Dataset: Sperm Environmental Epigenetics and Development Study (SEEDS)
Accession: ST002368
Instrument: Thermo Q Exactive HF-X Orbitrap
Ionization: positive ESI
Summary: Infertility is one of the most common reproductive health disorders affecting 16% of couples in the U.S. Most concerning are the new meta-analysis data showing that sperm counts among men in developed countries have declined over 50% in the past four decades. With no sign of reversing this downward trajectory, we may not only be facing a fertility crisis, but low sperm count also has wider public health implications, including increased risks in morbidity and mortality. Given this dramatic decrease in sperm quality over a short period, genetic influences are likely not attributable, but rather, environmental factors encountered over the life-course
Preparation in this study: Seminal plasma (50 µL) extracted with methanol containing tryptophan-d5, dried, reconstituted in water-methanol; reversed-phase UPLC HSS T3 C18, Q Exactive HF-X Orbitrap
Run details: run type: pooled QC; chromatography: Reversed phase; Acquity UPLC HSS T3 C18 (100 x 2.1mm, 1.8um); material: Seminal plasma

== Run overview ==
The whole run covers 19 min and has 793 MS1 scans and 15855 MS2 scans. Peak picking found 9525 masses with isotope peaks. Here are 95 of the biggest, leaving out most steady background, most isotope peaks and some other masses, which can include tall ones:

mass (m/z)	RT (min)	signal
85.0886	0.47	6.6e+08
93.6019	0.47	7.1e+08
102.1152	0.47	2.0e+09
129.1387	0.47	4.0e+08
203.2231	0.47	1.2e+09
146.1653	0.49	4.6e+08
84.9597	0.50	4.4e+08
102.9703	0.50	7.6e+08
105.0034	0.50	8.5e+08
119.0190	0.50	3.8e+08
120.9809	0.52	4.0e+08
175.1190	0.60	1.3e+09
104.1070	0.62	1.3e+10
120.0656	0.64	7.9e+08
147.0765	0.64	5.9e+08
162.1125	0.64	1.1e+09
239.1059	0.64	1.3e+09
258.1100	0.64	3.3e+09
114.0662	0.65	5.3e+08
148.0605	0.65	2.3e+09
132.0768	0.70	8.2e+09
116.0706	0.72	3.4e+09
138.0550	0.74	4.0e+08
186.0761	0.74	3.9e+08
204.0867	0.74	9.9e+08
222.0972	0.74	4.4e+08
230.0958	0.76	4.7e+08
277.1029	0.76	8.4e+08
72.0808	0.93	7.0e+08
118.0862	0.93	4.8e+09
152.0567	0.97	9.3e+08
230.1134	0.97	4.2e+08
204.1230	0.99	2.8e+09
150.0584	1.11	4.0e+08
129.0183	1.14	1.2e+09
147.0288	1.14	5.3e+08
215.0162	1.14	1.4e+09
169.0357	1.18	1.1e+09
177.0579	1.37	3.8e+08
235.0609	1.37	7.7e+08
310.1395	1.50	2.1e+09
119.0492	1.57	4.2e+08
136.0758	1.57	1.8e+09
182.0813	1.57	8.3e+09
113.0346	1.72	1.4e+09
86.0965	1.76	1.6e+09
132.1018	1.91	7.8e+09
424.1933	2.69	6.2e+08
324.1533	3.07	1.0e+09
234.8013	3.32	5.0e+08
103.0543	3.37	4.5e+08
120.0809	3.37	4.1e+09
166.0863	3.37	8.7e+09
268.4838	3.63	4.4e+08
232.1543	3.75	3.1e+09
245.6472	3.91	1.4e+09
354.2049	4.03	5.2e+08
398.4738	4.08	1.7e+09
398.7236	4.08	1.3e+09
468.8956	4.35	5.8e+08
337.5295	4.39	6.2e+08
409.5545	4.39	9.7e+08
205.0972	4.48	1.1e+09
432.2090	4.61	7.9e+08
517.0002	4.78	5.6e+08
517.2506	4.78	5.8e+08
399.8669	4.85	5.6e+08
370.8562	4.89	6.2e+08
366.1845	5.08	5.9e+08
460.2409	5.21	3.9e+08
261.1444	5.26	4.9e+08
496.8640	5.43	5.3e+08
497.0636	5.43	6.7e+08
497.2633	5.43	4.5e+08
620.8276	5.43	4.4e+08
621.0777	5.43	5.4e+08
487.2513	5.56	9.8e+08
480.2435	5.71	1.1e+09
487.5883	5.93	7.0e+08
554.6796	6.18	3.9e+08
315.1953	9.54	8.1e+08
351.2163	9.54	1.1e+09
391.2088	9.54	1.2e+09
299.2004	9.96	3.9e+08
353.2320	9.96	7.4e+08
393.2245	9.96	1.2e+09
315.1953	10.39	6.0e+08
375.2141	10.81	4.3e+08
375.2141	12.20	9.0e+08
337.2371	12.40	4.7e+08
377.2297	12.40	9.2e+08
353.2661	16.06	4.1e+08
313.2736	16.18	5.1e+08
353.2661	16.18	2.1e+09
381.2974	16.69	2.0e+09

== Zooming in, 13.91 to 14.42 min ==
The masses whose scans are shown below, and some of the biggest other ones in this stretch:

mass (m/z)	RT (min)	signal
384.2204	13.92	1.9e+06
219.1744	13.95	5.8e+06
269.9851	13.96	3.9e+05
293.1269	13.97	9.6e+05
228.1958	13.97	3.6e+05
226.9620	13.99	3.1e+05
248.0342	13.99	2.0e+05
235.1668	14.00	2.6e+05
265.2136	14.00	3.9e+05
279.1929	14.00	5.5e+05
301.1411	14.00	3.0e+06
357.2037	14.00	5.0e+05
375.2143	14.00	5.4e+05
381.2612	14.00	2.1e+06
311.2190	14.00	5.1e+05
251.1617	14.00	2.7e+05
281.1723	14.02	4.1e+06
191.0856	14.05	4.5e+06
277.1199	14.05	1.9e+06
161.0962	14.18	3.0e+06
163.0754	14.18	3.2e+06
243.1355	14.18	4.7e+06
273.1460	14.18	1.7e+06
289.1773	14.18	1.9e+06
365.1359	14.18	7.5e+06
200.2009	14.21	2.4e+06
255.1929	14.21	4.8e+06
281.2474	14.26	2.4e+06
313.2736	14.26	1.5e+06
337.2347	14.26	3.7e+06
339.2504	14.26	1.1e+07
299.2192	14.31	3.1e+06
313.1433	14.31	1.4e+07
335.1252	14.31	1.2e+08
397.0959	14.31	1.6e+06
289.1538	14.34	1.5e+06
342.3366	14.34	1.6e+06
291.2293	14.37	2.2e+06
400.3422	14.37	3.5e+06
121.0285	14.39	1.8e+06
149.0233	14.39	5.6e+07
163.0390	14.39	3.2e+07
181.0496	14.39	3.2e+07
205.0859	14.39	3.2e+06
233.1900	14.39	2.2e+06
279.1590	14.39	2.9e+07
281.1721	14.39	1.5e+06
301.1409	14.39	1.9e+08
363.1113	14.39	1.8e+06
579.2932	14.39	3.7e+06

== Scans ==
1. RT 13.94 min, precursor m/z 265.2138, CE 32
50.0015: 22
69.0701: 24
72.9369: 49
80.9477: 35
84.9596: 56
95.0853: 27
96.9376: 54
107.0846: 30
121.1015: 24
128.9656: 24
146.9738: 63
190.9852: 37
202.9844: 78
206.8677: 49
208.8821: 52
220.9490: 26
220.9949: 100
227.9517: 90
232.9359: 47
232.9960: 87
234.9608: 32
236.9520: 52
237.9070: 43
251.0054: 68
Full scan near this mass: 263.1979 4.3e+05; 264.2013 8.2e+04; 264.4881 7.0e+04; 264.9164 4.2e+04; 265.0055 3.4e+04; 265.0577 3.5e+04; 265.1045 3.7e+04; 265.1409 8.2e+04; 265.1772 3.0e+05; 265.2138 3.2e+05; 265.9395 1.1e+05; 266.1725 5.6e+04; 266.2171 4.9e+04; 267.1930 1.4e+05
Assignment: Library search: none. No confident formula. Low-mass fragments fit 69.0701 C5H9+. The spectrum may be mixed.

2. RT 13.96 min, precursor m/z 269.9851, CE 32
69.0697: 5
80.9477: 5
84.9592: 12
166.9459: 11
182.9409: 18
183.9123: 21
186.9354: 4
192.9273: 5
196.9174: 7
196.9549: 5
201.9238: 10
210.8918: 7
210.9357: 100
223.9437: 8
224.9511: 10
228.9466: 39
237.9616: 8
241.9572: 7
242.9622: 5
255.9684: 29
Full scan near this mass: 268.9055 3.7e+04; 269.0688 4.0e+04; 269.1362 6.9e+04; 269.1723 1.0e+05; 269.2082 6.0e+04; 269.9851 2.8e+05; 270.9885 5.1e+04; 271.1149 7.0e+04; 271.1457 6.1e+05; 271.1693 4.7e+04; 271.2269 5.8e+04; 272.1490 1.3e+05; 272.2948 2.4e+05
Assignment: Reads as inorganic or metal-containing ion. Confidence 0.80.

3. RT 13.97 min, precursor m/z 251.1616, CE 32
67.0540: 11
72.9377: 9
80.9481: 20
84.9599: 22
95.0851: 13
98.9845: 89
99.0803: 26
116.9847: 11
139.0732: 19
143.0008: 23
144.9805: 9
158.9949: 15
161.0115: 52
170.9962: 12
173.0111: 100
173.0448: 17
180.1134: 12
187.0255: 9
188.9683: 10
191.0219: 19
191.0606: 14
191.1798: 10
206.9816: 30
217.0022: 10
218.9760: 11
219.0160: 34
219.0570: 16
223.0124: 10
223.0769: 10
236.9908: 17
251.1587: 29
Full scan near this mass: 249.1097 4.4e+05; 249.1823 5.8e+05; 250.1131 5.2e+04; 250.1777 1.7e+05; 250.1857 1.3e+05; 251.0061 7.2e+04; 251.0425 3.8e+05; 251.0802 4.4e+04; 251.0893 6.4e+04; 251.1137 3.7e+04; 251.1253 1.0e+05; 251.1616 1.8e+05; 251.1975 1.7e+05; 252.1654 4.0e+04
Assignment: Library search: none. No confident formula. Low-mass fragments fit 99.0803 C6H11O+, 95.0851 C7H11+, 67.0540 C5H7+. The spectrum may be mixed.

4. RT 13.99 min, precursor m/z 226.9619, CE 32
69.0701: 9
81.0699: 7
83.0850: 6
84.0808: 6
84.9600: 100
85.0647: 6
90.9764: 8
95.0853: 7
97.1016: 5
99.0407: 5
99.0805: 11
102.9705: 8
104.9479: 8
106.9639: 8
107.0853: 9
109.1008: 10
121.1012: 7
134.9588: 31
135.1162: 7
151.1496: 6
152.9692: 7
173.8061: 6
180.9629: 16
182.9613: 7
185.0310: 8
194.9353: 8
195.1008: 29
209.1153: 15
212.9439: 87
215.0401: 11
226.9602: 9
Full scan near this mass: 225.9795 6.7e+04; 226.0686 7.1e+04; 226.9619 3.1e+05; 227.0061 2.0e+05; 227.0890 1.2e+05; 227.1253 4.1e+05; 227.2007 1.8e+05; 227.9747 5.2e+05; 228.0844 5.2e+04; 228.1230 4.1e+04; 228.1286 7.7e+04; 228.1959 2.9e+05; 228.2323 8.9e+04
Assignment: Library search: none. No confident formula. The spectrum may be mixed.

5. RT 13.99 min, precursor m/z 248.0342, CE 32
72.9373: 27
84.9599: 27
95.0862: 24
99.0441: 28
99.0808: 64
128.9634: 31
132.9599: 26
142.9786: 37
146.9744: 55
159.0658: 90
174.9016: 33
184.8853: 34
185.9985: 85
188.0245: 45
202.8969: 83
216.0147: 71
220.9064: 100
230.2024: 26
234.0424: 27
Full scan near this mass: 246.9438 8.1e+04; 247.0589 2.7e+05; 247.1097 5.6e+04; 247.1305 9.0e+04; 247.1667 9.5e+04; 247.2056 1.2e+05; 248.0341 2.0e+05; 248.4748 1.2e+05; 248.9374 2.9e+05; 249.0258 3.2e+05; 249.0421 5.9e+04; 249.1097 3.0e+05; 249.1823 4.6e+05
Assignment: Reads as inorganic or metal-containing ion. Confidence 0.80.

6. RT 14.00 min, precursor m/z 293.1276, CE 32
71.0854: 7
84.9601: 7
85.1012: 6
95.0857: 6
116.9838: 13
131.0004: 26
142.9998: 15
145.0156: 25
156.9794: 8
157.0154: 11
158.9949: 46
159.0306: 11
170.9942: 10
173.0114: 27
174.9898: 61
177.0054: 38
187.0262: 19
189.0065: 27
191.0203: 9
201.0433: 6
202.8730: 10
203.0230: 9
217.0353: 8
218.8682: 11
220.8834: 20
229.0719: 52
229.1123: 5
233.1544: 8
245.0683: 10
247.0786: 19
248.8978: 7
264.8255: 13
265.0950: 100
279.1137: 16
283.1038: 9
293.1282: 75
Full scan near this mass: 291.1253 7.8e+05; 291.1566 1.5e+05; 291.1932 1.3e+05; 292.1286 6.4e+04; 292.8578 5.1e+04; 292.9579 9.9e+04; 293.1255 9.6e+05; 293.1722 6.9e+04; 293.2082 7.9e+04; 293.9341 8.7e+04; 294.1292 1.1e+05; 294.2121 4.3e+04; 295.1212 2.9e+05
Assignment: Ion formula probably C14H23NaO3P+. This ion alone may not settle the call. Much of the strong signal is not assigned to this ion.

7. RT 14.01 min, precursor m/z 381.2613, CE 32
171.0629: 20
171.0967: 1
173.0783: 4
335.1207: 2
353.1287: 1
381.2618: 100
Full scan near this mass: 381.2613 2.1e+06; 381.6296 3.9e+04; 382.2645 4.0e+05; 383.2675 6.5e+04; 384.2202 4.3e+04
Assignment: Likely formula C20H38O5 ([M+Na]+, ion C20H38NaO5+). This scan alone may not settle the call. Confidence 0.78.
Peaks: 171.0629 = C6H12NaO4+; 173.0783 = C6H14NaO4+; 381.2618 = precursor

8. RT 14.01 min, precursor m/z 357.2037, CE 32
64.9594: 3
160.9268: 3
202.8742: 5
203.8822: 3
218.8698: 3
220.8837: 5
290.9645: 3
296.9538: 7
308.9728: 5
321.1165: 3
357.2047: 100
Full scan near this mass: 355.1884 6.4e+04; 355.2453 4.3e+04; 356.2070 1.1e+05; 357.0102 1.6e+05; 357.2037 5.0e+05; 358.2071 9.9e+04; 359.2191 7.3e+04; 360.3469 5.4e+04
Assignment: Ion formula C20H30NaO4+; adduct and structure open. This ion alone may not settle the call.

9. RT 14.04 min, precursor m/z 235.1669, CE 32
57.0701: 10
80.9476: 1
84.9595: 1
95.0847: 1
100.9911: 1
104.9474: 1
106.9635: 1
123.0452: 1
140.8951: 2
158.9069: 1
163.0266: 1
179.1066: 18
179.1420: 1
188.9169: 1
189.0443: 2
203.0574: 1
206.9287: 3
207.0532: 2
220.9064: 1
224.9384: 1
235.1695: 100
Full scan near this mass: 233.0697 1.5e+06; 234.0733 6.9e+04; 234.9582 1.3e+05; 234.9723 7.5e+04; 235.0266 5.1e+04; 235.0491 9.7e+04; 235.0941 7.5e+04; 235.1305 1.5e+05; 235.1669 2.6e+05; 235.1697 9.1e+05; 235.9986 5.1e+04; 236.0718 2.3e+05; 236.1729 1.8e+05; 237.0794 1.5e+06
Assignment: Likely formula C15H22O2 ([M+H]+, ion C15H23O2+). Confidence 0.78.
Peaks: 57.0701 = C4H9+; 179.1066 = C11H15O2+; 235.1695 = precursor

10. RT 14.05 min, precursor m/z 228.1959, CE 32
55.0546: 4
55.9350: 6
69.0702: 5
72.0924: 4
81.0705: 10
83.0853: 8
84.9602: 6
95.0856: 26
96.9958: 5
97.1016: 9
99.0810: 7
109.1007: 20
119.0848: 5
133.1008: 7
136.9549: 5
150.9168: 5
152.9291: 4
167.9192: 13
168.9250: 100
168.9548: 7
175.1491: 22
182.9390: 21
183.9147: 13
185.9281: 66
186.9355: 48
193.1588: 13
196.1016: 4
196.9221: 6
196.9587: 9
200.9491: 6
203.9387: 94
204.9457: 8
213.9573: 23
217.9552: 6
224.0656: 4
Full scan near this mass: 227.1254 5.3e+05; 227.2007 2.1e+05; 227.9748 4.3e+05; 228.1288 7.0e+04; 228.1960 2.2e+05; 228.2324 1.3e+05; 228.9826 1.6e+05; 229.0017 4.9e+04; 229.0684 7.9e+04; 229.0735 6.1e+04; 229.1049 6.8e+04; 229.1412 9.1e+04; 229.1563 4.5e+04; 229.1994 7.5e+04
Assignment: Ion formula probably C13H26NO2+. This spectrum alone may not be enough to confirm it. Much of the strong signal is not assigned to this ion. The spectrum may be mixed.

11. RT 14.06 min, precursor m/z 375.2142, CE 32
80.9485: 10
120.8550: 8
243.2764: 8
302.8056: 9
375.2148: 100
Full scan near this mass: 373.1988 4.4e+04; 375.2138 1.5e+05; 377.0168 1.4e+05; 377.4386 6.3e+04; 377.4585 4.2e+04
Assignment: Ion formula probably C20H32NaO5+. This scan alone may not settle the call.

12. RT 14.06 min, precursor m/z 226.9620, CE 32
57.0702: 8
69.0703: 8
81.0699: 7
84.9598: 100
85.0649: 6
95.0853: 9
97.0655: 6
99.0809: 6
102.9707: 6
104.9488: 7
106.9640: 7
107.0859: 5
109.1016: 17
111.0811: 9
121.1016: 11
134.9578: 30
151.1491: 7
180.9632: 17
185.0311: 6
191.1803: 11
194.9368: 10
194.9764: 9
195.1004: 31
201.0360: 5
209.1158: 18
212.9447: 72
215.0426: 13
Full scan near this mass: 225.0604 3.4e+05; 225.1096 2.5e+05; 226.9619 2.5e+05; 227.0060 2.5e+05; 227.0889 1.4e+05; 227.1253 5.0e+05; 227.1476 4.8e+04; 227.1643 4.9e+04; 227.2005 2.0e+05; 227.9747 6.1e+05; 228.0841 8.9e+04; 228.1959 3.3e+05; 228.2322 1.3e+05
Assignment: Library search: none. No confident formula. The spectrum may be mixed.

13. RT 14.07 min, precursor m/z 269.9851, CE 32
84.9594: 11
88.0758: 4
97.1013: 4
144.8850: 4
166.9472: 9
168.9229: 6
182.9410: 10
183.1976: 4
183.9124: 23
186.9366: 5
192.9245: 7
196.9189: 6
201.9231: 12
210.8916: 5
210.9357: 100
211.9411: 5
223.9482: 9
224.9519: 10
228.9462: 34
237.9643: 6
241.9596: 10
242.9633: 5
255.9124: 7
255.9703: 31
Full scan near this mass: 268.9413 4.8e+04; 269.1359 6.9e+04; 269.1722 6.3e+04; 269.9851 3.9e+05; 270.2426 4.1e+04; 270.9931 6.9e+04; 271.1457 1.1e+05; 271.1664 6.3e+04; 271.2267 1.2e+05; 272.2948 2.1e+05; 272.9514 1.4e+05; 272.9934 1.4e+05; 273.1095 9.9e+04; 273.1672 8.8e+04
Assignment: Reads as inorganic or metal-containing ion. Confidence 0.80.

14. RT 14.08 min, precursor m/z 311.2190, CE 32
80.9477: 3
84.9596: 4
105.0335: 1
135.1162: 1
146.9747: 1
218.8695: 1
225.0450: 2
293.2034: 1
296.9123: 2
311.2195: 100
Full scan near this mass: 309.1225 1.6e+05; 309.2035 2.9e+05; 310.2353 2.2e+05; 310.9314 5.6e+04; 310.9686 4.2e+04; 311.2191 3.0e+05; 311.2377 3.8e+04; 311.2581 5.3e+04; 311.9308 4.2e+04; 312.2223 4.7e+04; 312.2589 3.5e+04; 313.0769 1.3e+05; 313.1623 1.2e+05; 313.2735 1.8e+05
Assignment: Ion formula probably C16H32NaO4+. This scan alone may not settle the call.

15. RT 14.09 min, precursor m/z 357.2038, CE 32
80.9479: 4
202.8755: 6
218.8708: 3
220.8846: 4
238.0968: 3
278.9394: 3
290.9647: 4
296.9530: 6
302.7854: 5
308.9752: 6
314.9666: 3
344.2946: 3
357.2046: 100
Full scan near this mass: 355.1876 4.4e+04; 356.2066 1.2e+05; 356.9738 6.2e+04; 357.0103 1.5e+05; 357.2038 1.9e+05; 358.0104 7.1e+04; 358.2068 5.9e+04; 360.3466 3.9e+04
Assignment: Ion formula C20H30NaO4+; adduct and structure open. This ion alone may not settle the call. The spectrum may be mixed.

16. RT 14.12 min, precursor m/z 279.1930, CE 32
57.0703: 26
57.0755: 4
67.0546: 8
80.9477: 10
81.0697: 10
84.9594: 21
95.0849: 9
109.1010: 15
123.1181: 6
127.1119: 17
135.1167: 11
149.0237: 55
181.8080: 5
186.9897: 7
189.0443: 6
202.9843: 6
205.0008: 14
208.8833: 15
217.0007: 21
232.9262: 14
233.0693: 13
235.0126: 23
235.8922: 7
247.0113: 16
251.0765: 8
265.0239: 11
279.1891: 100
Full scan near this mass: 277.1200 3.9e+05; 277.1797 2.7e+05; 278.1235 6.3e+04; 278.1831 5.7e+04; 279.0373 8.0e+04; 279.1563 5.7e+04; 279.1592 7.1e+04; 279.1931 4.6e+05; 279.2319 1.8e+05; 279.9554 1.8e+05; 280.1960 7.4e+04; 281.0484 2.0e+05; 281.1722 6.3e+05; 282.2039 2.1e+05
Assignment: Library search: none. No confident formula. Low-mass fragments fit 127.1119 C8H15O+, 109.1010 C8H13+, 81.0697 C6H9+, 67.0546 C5H7+, 57.0703 C4H9+.

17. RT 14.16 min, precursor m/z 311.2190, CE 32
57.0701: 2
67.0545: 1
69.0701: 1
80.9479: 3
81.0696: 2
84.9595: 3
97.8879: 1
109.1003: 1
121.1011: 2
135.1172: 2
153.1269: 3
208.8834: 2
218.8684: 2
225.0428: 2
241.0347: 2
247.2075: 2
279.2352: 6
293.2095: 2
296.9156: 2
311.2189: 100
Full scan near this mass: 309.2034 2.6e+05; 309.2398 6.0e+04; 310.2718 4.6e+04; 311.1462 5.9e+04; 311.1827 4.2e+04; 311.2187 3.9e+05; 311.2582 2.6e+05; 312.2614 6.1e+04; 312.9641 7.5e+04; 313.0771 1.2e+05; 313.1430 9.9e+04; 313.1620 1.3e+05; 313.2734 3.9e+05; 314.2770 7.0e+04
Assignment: Ion formula probably C16H32NaO4+. This scan alone may not settle the call.

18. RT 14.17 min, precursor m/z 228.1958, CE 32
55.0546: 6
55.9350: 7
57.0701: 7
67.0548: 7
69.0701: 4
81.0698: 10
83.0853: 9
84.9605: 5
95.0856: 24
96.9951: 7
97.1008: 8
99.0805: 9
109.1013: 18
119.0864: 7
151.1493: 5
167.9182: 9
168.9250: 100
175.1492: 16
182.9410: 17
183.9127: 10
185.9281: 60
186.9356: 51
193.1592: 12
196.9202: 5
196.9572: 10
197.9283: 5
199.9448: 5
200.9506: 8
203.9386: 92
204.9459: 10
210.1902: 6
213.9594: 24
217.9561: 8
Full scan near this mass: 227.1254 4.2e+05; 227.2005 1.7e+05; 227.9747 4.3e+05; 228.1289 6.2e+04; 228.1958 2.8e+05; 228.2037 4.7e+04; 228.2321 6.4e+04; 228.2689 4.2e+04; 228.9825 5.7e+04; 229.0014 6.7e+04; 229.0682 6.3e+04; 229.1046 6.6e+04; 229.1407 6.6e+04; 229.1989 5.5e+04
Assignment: Ion formula probably C13H26NO2+. This spectrum alone may not be enough to confirm it. Much of the strong signal is not assigned to this ion. The spectrum may be mixed.

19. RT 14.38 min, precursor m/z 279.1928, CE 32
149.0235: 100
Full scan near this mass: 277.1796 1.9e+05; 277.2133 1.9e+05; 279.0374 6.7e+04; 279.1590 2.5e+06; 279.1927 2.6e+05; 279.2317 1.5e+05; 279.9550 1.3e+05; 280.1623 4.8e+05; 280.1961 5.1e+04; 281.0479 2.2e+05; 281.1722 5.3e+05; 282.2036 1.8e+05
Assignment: Ion formula C15H28NaO3+; adduct and structure open. This ion alone may not settle the call. The spectrum may be mixed.

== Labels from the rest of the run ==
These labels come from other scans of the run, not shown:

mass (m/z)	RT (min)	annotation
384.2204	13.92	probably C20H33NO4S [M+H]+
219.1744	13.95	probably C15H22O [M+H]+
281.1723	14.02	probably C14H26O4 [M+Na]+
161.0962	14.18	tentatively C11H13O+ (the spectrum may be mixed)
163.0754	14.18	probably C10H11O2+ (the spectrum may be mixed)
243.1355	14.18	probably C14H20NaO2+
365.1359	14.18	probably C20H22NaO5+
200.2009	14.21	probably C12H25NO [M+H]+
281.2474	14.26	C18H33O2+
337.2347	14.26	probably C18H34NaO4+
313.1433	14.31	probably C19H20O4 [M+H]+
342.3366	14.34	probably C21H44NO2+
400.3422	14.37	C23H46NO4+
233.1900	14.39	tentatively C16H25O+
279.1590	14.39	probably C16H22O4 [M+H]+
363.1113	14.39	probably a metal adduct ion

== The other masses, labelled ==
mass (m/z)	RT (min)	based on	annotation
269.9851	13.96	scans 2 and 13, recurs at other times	probably an inorganic or metal-containing ion (perhaps background, or a peak's tail)
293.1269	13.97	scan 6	tentatively C14H23NaO3P+ (the spectrum may be mixed)
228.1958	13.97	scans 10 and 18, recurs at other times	tentatively C13H26NO2+ (the spectrum may be mixed) (perhaps background, or a peak's tail)
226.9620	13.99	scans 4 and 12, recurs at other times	unlabelled (perhaps background, or a peak's tail)
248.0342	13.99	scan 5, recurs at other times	probably an inorganic or metal-containing ion (perhaps background, or a peak's tail)
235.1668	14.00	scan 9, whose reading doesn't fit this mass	unlabelled
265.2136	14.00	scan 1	unlabelled
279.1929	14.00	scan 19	probably C15H28NaO3+ (the spectrum may be mixed)
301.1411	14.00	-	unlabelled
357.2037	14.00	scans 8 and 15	probably C20H30NaO4+
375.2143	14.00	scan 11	tentatively C20H32NaO5+
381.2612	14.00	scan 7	probably C20H38O5 [M+Na]+
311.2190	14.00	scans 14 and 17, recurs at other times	tentatively C16H32NaO4+ (perhaps background, or a peak's tail)
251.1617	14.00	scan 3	unlabelled
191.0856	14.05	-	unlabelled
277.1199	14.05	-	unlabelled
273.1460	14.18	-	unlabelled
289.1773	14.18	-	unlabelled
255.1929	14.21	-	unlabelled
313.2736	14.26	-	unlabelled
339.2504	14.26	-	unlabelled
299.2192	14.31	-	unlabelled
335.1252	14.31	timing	probably [M+Na]+ of the molecule that gives 313.1433 (C19H20O4)
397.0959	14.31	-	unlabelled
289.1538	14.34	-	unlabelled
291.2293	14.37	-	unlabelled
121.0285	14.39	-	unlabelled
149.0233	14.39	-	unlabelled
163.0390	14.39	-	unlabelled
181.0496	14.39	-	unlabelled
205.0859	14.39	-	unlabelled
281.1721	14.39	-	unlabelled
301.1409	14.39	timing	probably [M+Na]+ of the molecule that gives 279.1590 (C16H22O4)
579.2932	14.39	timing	probably [2M+Na]+ of the molecule that gives 279.1590 (C16H22O4)

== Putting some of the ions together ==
- At 14.31 min, 2 masses probably come from one molecule, C19H20O4: 313.1433 [M+H]+ and 335.1252 [M+Na]+.
- At 14.39 min, 3 masses probably come from one molecule, C16H22O4: 279.1590 [M+H]+, 301.1409 [M+Na]+ and 579.2932 [2M+Na]+.